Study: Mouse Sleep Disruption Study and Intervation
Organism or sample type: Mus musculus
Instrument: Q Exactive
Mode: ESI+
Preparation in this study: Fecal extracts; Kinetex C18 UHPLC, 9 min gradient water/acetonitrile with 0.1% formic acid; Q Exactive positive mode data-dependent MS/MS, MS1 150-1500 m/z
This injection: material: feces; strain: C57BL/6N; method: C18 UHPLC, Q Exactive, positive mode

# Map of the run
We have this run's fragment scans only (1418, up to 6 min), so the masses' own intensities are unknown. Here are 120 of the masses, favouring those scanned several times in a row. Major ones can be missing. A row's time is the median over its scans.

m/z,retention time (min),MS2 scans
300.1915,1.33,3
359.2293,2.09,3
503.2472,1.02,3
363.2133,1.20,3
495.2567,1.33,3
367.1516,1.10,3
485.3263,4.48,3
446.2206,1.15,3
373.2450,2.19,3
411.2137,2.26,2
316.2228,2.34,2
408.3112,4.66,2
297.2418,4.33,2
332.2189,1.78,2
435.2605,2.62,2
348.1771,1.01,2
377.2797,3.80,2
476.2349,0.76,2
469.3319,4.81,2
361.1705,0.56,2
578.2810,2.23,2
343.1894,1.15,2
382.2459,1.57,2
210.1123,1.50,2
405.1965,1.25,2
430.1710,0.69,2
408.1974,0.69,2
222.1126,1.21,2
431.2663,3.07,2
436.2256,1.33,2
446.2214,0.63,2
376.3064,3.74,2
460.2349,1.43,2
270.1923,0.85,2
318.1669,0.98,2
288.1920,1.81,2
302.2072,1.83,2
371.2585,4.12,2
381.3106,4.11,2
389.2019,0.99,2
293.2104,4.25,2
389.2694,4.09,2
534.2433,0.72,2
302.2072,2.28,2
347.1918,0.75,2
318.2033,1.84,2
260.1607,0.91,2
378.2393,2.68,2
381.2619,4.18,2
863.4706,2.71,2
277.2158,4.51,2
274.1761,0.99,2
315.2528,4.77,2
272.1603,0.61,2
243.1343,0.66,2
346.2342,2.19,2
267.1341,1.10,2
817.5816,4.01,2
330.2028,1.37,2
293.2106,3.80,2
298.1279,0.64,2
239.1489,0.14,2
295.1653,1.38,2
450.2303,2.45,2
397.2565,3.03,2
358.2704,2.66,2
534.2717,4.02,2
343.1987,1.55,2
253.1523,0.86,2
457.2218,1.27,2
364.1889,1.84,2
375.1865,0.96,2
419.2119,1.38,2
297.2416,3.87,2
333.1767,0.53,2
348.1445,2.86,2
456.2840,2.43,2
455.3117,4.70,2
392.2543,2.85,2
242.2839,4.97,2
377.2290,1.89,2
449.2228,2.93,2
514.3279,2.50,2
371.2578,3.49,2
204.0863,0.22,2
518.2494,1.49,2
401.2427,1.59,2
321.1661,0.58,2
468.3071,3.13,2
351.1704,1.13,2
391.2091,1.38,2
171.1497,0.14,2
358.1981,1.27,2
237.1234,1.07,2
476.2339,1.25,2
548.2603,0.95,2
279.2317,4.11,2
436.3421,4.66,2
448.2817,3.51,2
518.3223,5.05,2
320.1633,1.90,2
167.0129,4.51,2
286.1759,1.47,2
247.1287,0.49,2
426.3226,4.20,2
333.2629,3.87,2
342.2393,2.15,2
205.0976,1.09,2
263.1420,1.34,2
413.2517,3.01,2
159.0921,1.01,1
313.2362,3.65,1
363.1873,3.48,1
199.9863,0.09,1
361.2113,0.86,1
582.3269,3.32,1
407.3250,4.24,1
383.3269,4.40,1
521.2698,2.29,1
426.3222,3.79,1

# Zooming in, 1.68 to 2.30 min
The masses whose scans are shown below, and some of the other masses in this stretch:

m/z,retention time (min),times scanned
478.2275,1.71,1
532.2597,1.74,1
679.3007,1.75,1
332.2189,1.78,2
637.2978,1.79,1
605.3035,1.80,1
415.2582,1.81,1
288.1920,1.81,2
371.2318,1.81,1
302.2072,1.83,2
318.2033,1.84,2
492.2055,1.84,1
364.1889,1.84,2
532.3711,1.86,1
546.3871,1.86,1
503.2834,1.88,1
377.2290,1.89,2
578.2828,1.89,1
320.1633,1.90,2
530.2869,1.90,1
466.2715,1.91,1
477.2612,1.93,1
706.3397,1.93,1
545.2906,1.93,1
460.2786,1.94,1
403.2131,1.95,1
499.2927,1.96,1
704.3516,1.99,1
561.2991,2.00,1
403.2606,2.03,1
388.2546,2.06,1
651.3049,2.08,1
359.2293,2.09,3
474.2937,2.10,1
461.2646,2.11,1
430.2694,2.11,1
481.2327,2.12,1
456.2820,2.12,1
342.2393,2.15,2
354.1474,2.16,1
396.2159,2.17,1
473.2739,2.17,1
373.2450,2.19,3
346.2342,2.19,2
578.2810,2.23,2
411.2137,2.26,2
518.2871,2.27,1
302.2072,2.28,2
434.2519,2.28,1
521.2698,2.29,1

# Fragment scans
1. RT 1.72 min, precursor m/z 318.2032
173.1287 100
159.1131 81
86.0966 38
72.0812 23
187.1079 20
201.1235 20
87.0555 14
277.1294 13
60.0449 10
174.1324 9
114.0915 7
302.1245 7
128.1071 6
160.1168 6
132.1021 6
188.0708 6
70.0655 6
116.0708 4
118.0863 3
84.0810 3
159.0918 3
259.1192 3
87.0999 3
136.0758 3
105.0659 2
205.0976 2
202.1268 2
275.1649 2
Likely formula C14H27N3O5 ([M+H]+, ion C14H28N3O5+). Confidence 0.98.
Chance of each structure for C14H27N3O5 [M+H]+: Ser-Val-Ile, CCC(C)C(NC(=O)C(NC(=O)C(N)CO)C(C)C)C(=O)O, p=0.20; Ser-Val-Leu, CC(C)CC(NC(=O)C(NC(=O)C(N)CO)C(C)C)C(=O)O, p=0.15; Ser-Leu-Val, CC(C)CC(NC(=O)C(N)CO)C(=O)NC(C(=O)O)C(C)C, p=0.07; not listed, p=0.58
Peak assignments: 201.1235 C9H17N2O3+; 187.1079 C8H15N2O3+; 173.1287 C8H17N2O2+; 159.1131 C7H15N2O2+; 132.1021 C6H14NO2+; 128.1071 C7H14NO+; 114.0915 C6H12NO+; 87.0555 C3H7N2O+; 86.0966 C5H12N+; 72.0812 C4H10N+; 70.0655 C4H8N+; 60.0449 C2H6NO+

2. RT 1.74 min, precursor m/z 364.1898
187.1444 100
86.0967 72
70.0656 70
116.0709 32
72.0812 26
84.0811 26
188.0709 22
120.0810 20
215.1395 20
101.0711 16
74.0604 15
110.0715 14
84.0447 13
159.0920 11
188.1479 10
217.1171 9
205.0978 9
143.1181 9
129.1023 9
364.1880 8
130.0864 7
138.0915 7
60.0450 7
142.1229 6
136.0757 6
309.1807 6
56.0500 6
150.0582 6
[M+H]+ of C15H29N3O5S; a weak lead is Ile-Met-Thr, CCC(C)C(N)C(=O)NC(CCSC)C(=O)NC(C(=O)O)C(C)O or something close to it. Confidence 0.52.
Peak assignments: 364.1880 precursor; 215.1395 C10H19N2O3+; 188.0709 C11H10NO2+; 187.1444 C9H19N2O2+; 159.0920 C10H11N2+; 150.0582 C5H12NO2S+; 143.1181 C7H15N2O+; 142.1229 C8H16NO+; 138.0915 C8H12NO+; 136.0757 C8H10NO+; 130.0864 C6H12NO2+; 129.1023 C6H13N2O+; 116.0709 C5H10NO2+; 110.0715 C5H8N3+; 101.0711 C4H9N2O+; 86.0967 C5H12N+; 84.0811 C5H10N+; 84.0447 C4H6NO+; 74.0604 C3H8NO+; 72.0812 C4H10N+; 70.0656 C4H8N+; 60.0450 C2H6NO+; 56.0500 C3H6N+

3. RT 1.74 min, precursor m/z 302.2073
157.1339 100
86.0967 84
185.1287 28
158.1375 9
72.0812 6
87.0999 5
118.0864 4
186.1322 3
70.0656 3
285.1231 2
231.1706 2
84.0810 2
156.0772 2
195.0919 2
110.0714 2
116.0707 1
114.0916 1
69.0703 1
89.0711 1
[M+H]+ of C14H27N3O4; a weak lead is Ala-Ile-Val, CCC(C)C(NC(=O)C(C)N)C(=O)NC(C(=O)O)C(C)C or something close to it. Confidence 0.58.
Peak assignments: 185.1287 C9H17N2O2+; 157.1339 C8H17N2O+; 118.0864 C5H12NO2+; 86.0967 C5H12N+; 72.0812 C4H10N+

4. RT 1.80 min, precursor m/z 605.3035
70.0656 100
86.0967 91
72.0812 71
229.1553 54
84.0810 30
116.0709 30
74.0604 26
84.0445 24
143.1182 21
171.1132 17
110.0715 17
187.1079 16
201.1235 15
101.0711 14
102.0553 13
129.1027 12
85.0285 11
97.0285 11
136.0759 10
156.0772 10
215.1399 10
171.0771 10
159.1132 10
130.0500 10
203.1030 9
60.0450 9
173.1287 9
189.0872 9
Low-mass fragments fit 143.1182 C7H15N2O+, 130.0500 C5H8NO3+, 129.1027 C6H13N2O+, 116.0709 C5H10NO2+, 102.0553 C4H8NO2+, 101.0711 C4H9N2O+, 86.0967 C5H12N+, 85.0285 C4H5O2+, 84.0810 C5H10N+, 84.0445 C4H6NO+, 74.0604 C3H8NO+, 72.0812 C4H10N+, 70.0656 C4H8N+, 60.0450 C2H6NO+.

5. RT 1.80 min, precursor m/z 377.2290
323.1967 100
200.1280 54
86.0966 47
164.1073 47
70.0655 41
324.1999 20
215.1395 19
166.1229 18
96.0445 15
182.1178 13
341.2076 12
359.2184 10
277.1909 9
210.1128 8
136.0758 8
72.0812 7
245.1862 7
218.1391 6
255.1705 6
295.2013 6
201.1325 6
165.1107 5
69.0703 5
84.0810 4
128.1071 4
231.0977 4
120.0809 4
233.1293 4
Likely formula C17H32N2O7 ([M+H]+, ion C17H33N2O7+). Confidence 0.90.
Peak assignments: 359.2184 C17H31N2O6+ (loss of H2O); 341.2076 C17H29N2O5+ (loss of 2 H2O); 323.1967 C17H27N2O4+ (loss of 3 H2O); 295.2013 C16H27N2O3+; 277.1909 C16H25N2O2+; 255.1705 C13H23N2O3+; 245.1862 C12H25N2O3+; 231.0977 C9H15N2O5+; 218.1391 C10H20NO4+; 215.1395 C10H19N2O3+; 200.1280 C10H18NO3+; 182.1178 C10H16NO2+; 166.1229 C10H16NO+; 164.1073 C10H14NO+; 136.0758 C8H10NO+; 128.1071 C7H14NO+; 96.0445 C5H6NO+; 86.0966 C5H12N+; 84.0810 C5H10N+; 72.0812 C4H10N+; 70.0655 C4H8N+; 69.0703 C5H9+

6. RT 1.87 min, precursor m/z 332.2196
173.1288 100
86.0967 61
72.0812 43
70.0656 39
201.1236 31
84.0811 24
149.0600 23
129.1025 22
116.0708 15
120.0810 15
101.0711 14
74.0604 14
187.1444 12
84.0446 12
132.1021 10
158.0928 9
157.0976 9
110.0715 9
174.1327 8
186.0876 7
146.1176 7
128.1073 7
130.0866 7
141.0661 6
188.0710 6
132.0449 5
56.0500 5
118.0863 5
Likely formula C15H29N3O5 ([M+H]+, ion C15H30N3O5+). Confidence 0.96.
Peak assignments: 201.1236 C9H17N2O3+; 187.1444 C9H19N2O2+; 186.0876 C7H12N3O3+; 173.1288 C8H17N2O2+; 158.0928 C6H12N3O2+; 157.0976 C7H13N2O2+; 149.0600 C9H9O2+; 146.1176 C7H16NO2+; 141.0661 C6H9N2O2+; 132.1021 C6H14NO2+; 132.0449 C8H6NO+; 130.0866 C6H12NO2+; 129.1025 C6H13N2O+; 128.1073 C7H14NO+; 118.0863 C5H12NO2+; 116.0708 C5H10NO2+; 110.0715 C5H8N3+; 101.0711 C4H9N2O+; 86.0967 C5H12N+; 84.0811 C5H10N+; 84.0446 C4H6NO+; 74.0604 C3H8NO+; 72.0812 C4H10N+; 70.0656 C4H8N+; 56.0500 C3H6N+

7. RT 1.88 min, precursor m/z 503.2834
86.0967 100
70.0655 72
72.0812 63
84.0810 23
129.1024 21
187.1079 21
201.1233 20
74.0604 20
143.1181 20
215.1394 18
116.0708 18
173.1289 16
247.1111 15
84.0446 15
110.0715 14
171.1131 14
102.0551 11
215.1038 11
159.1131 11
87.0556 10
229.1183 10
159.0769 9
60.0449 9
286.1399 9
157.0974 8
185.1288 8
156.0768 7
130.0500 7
Low-mass fragments fit 156.0768 C6H10N3O2+, 130.0500 C5H8NO3+, 116.0708 C5H10NO2+, 102.0551 C4H8NO2+, 87.0556 C3H7N2O+, 86.0967 C5H12N+, 84.0810 C5H10N+, 84.0446 C4H6NO+, 74.0604 C3H8NO+, 72.0812 C4H10N+, 70.0655 C4H8N+, 60.0449 C2H6NO+.

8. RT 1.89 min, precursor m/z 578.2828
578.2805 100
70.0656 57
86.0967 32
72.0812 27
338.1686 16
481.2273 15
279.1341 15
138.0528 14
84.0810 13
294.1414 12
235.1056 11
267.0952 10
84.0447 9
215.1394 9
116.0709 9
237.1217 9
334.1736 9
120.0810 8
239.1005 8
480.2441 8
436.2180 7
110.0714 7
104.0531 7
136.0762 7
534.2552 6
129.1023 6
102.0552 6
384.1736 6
Likely formula C25H41N5O9 ([M+Na]+, ion C25H41N5NaO9+). Confidence 0.89.
Peak assignments: 578.2805 precursor; 279.1341 C14H19N2O4+; 239.1005 C9H16N2NaO4+; 237.1217 C10H18N2NaO3+; 235.1056 C10H16N2NaO3+; 215.1394 C10H19N2O3+; 138.0528 C5H9NNaO2+; 136.0762 C8H10NO+; 129.1023 C6H13N2O+; 116.0709 C5H10NO2+; 110.0714 C5H8N3+; 102.0552 C4H8NO2+; 86.0967 C5H12N+; 84.0810 C5H10N+; 84.0447 C4H6NO+; 72.0812 C4H10N+; 70.0656 C4H8N+

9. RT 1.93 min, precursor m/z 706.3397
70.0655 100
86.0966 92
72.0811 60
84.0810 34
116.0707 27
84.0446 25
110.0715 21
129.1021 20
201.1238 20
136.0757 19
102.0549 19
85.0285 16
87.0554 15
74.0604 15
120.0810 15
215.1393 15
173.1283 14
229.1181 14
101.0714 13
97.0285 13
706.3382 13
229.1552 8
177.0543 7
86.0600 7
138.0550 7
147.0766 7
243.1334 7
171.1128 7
Likely formula C30H49N7O11 ([M+Na]+, ion C30H49N7NaO11+). Another ion of the same compound would help confirm this. Confidence 0.80.
Peak assignments: 706.3382 precursor; 215.1393 C10H19N2O3+; 201.1238 C9H17N2O3+; 177.0543 C10H9O3+; 173.1283 C8H17N2O2+; 171.1128 C8H15N2O2+; 147.0766 C5H11N2O3+; 138.0550 C7H8NO2+; 136.0757 C8H10NO+; 129.1021 C6H13N2O+; 116.0707 C5H10NO2+; 110.0715 C5H8N3+; 102.0549 C4H8NO2+; 101.0714 C4H9N2O+; 97.0285 C5H5O2+; 87.0554 C3H7N2O+; 86.0966 C5H12N+; 86.0600 C4H8NO+; 85.0285 C4H5O2+; 84.0810 C5H10N+; 84.0446 C4H6NO+; 74.0604 C3H8NO+; 72.0811 C4H10N+; 70.0655 C4H8N+

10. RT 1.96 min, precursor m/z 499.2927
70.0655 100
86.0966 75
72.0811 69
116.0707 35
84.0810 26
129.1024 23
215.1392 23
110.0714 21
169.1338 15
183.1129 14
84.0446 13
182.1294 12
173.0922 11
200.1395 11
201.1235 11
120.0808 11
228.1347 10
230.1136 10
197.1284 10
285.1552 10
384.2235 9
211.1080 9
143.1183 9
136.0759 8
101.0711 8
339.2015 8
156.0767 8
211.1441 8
Low-mass fragments fit 173.0922 C7H13N2O3+, 156.0767 C6H10N3O2+, 143.1183 C7H15N2O+, 116.0707 C5H10NO2+, 101.0711 C4H9N2O+, 86.0966 C5H12N+, 84.0810 C5H10N+, 84.0446 C4H6NO+, 72.0811 C4H10N+, 70.0655 C4H8N+.

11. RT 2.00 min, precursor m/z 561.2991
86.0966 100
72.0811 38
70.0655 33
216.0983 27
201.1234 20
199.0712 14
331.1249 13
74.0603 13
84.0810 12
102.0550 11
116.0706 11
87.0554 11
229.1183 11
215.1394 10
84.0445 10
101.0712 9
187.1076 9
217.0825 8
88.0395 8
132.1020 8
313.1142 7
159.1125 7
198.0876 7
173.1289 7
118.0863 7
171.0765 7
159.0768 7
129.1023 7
Ion formula probably C24H42N5O10+. The selected precursor is its M+1 isotope peak. Confidence 0.56.

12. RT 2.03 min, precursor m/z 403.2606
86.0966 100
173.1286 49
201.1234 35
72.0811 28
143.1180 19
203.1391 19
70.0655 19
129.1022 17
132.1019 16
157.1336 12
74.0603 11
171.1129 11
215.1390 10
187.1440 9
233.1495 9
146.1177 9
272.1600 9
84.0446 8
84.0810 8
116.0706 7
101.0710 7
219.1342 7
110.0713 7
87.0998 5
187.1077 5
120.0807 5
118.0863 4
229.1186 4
Tentative formulas, best first: C23H35N2O4+, score 0.56. Top candidate: [M+H]+ of C23H34N2O4. Assuming C23H35N2O4+: peaks explained: 233.1495 C10H21N2O4+, 229.1186 C10H17N2O4+, 219.1342 C9H19N2O4+, 215.1390 C10H19N2O3+, 203.1391 C9H19N2O3+, 201.1234 C9H17N2O3+, 187.1440 C9H19N2O2+, 187.1077 C8H15N2O3+, 173.1286 C8H17N2O2+, 171.1129 C8H15N2O2+, 157.1336 C8H17N2O+, 146.1177 C7H16NO2+, 143.1180 C7H15N2O+, 132.1019 C6H14NO2+, 129.1022 C6H13N2O+, 118.0863 C5H12NO2+, 116.0706 C5H10NO2+, 101.0710 C4H9N2O+, 86.0966 C5H12N+, 84.0810 C5H10N+, 84.0446 C4H6NO+, 74.0603 C3H8NO+, 72.0811 C4H10N+, 70.0655 C4H8N+.

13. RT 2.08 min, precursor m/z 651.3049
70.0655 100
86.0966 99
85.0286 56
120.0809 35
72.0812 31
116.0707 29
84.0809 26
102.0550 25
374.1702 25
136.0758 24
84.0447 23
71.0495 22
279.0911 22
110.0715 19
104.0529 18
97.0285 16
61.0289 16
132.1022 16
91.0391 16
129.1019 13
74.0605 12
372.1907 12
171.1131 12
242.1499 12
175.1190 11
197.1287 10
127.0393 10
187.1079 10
Low-mass fragments fit 127.0393 C6H7O3+, 116.0707 C5H10NO2+, 102.0550 C4H8NO2+, 91.0391 C3H7O3+, 86.0966 C5H12N+, 85.0286 C4H5O2+, 84.0809 C5H10N+, 84.0447 C4H6NO+, 74.0605 C3H8NO+, 72.0812 C4H10N+, 71.0495 C4H7O+, 70.0655 C4H8N+, 61.0289 C2H5O2+.

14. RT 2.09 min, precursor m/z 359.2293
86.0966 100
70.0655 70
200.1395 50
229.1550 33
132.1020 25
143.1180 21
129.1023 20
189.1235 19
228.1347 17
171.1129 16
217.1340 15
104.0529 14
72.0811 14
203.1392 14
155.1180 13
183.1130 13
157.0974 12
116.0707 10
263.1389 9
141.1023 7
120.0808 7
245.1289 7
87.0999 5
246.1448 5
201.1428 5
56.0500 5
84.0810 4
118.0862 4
Likely formula C16H30N4O5 ([M+H]+, ion C16H31N4O5+). This scan alone may not settle the call. Confidence 0.80.
Chance of each structure for C16H30N4O5 [M+H]+: Leu-Asn-Ile, CCC(C)C(NC(=O)C(CC(N)=O)NC(=O)C(N)CC(C)C)C(=O)O, p=0.13; Ile-Asn-Ile, CCC(C)C(N)C(=O)NC(CC(N)=O)C(=O)NC(C(=O)O)C(C)CC, p=0.08; Ile-Asn-Leu, CCC(C)C(N)C(=O)NC(CC(N)=O)C(=O)NC(CC(C)C)C(=O)O, p=0.05; Leu-Asn-Leu, CC(C)CC(N)C(=O)NC(CC(N)=O)C(=O)NC(CC(C)C)C(=O)O, p=0.04; not listed, p=0.70
Peak assignments: 263.1389 C14H19N2O3+; 246.1448 C10H20N3O4+; 245.1289 C14H17N2O2+; 229.1550 C11H21N2O3+; 228.1347 C10H18N3O3+; 217.1340 C13H17N2O+; 203.1392 C9H19N2O3+; 200.1395 C9H18N3O2+; 189.1235 C8H17N2O3+; 183.1130 C9H15N2O2+; 171.1129 C8H15N2O2+; 157.0974 C7H13N2O2+; 155.1180 C8H15N2O+; 143.1180 C7H15N2O+; 141.1023 C7H13N2O+; 132.1020 C6H14NO2+; 129.1023 C6H13N2O+; 118.0862 C5H12NO2+; 116.0707 C5H10NO2+; 86.0966 C5H12N+; 84.0810 C5H10N+; 72.0811 C4H10N+; 70.0655 C4H8N+; 56.0500 C3H6N+

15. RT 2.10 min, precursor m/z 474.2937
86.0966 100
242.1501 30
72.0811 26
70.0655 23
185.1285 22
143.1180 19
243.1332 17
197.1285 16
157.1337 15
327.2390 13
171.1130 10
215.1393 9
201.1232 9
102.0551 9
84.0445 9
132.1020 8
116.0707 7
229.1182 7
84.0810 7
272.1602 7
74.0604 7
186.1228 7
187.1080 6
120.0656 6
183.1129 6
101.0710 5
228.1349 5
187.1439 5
Ion formula probably C21H40N5O7+. Confidence 0.74.
Peak assignments: 327.2390 C16H31N4O3+; 272.1602 C12H22N3O4+; 243.1332 C11H19N2O4+; 242.1501 C11H20N3O3+; 229.1182 C10H17N2O4+; 228.1349 C10H18N3O3+; 215.1393 C10H19N2O3+; 201.1232 C9H17N2O3+; 197.1285 C10H17N2O2+; 187.1439 C9H19N2O2+; 187.1080 C8H15N2O3+; 186.1228 C8H16N3O2+; 185.1285 C9H17N2O2+; 183.1129 C9H15N2O2+; 171.1130 C8H15N2O2+; 157.1337 C8H17N2O+; 143.1180 C7H15N2O+; 132.1020 C6H14NO2+; 116.0707 C5H10NO2+; 102.0551 C4H8NO2+; 101.0710 C4H9N2O+; 86.0966 C5H12N+; 84.0810 C5H10N+; 84.0445 C4H6NO+; 74.0604 C3H8NO+; 72.0811 C4H10N+; 70.0655 C4H8N+

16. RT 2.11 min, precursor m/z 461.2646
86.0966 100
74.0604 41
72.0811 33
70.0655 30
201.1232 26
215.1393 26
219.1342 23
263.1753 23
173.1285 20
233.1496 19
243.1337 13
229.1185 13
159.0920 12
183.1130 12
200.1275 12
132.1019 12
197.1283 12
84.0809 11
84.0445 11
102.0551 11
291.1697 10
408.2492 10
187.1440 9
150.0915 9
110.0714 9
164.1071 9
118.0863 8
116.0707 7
Low-mass fragments fit 159.0920 C10H11N2+, 118.0863 C5H12NO2+, 116.0707 C5H10NO2+, 102.0551 C4H8NO2+, 86.0966 C5H12N+, 84.0809 C5H10N+, 84.0445 C4H6NO+, 74.0604 C3H8NO+, 72.0811 C4H10N+, 70.0655 C4H8N+. Tentative formulas, best first: C25H37N2O6+, score 0.31.

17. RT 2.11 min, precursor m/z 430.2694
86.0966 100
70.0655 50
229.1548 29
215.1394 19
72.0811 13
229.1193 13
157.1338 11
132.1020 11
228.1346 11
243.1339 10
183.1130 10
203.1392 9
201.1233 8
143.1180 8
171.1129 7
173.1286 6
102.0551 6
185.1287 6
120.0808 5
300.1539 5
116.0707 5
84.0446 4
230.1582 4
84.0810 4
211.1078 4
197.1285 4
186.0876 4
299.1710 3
Ion formula probably C19H36N5O6+. Confidence 0.56.
Peak assignments: 243.1339 C11H19N2O4+; 229.1548 C11H21N2O3+; 229.1193 C10H17N2O4+; 228.1346 C10H18N3O3+; 215.1394 C10H19N2O3+; 203.1392 C9H19N2O3+; 201.1233 C9H17N2O3+; 185.1287 C9H17N2O2+; 183.1130 C9H15N2O2+; 173.1286 C8H17N2O2+; 171.1129 C8H15N2O2+; 157.1338 C8H17N2O+; 143.1180 C7H15N2O+; 132.1020 C6H14NO2+; 116.0707 C5H10NO2+; 102.0551 C4H8NO2+; 86.0966 C5H12N+; 84.0446 C4H6NO+; 72.0811 C4H10N+; 70.0655 C4H8N+

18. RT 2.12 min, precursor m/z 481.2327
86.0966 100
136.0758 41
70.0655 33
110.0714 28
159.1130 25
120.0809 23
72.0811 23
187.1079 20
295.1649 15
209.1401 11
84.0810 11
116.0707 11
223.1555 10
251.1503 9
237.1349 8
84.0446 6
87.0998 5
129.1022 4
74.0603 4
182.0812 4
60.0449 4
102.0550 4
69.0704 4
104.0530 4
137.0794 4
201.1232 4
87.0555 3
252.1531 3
Low-mass fragments fit 116.0707 C5H10NO2+, 86.0966 C5H12N+, 84.0810 C5H10N+, 84.0446 C4H6NO+, 72.0811 C4H10N+, 70.0655 C4H8N+. Tentative formulas, best first: C27H33N2O6+, score 0.35.

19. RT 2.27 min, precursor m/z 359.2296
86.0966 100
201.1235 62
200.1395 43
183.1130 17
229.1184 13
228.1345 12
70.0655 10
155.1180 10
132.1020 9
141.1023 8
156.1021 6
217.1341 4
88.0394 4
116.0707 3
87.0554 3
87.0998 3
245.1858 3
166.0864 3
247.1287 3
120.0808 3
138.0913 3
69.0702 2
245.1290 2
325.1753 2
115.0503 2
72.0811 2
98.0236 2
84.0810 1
[M+H]+ of C16H30N4O5; a weak lead is Asn-Leu-Ile, CCC(C)C(NC(=O)C(CC(C)C)NC(=O)C(N)CC(N)=O)C(=O)O or something close to it. Confidence 0.52.
Peak assignments: 229.1184 C10H17N2O4+; 228.1345 C10H18N3O3+; 217.1341 C13H17N2O+; 201.1235 C9H17N2O3+; 200.1395 C9H18N3O2+; 183.1130 C9H15N2O2+; 156.1021 C8H14NO2+; 155.1180 C8H15N2O+; 141.1023 C7H13N2O+; 132.1020 C6H14NO2+; 86.0966 C5H12N+; 70.0655 C4H8N+

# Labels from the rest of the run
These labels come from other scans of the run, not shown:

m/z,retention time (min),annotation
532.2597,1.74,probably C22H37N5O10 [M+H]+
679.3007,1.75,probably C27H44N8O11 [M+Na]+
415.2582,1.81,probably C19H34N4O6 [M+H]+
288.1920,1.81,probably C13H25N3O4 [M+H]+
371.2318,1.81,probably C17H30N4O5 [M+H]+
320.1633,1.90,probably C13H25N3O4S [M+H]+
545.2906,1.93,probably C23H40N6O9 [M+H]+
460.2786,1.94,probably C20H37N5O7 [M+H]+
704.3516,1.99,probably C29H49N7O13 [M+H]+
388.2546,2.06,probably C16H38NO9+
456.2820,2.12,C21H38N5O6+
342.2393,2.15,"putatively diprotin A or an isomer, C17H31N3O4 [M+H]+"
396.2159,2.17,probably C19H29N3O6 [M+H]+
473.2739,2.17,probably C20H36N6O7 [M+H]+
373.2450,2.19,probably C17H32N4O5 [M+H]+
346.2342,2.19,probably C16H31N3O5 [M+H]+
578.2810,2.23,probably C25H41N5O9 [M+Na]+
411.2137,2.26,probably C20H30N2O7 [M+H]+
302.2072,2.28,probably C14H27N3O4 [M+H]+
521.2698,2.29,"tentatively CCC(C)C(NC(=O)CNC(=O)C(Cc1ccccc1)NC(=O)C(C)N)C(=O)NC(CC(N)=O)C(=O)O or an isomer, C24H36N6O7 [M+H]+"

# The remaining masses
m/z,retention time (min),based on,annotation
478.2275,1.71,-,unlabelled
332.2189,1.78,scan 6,probably C15H29N3O5 [M+H]+
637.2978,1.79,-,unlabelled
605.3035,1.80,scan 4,unlabelled
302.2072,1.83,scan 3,"tentatively Ala-Ile-Val or an isomer, C14H27N3O4 [M+H]+"
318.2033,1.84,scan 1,probably C14H27N3O5 [M+H]+
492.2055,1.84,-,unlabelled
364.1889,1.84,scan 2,"tentatively Ile-Met-Thr or an isomer, C15H29N3O5S [M+H]+"
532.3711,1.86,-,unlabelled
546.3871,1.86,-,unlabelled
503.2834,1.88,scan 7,unlabelled
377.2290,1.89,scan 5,probably C17H32N2O7 [M+H]+
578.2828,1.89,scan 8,probably C25H41N5O9 [M+Na]+
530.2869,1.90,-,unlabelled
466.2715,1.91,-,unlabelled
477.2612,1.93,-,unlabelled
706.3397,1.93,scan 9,probably C30H49N7O11 [M+Na]+
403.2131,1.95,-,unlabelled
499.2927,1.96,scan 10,unlabelled
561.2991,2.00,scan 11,perhaps an isotope peak of C24H42N5O10+
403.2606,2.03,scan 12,unlabelled
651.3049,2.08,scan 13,unlabelled
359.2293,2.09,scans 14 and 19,"tentatively Asn-Leu-Ile or an isomer, C16H30N4O5 [M+H]+"
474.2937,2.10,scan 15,tentatively C21H40N5O7+
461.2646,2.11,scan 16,unlabelled
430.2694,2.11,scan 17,tentatively C19H36N5O6+
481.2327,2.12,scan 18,unlabelled
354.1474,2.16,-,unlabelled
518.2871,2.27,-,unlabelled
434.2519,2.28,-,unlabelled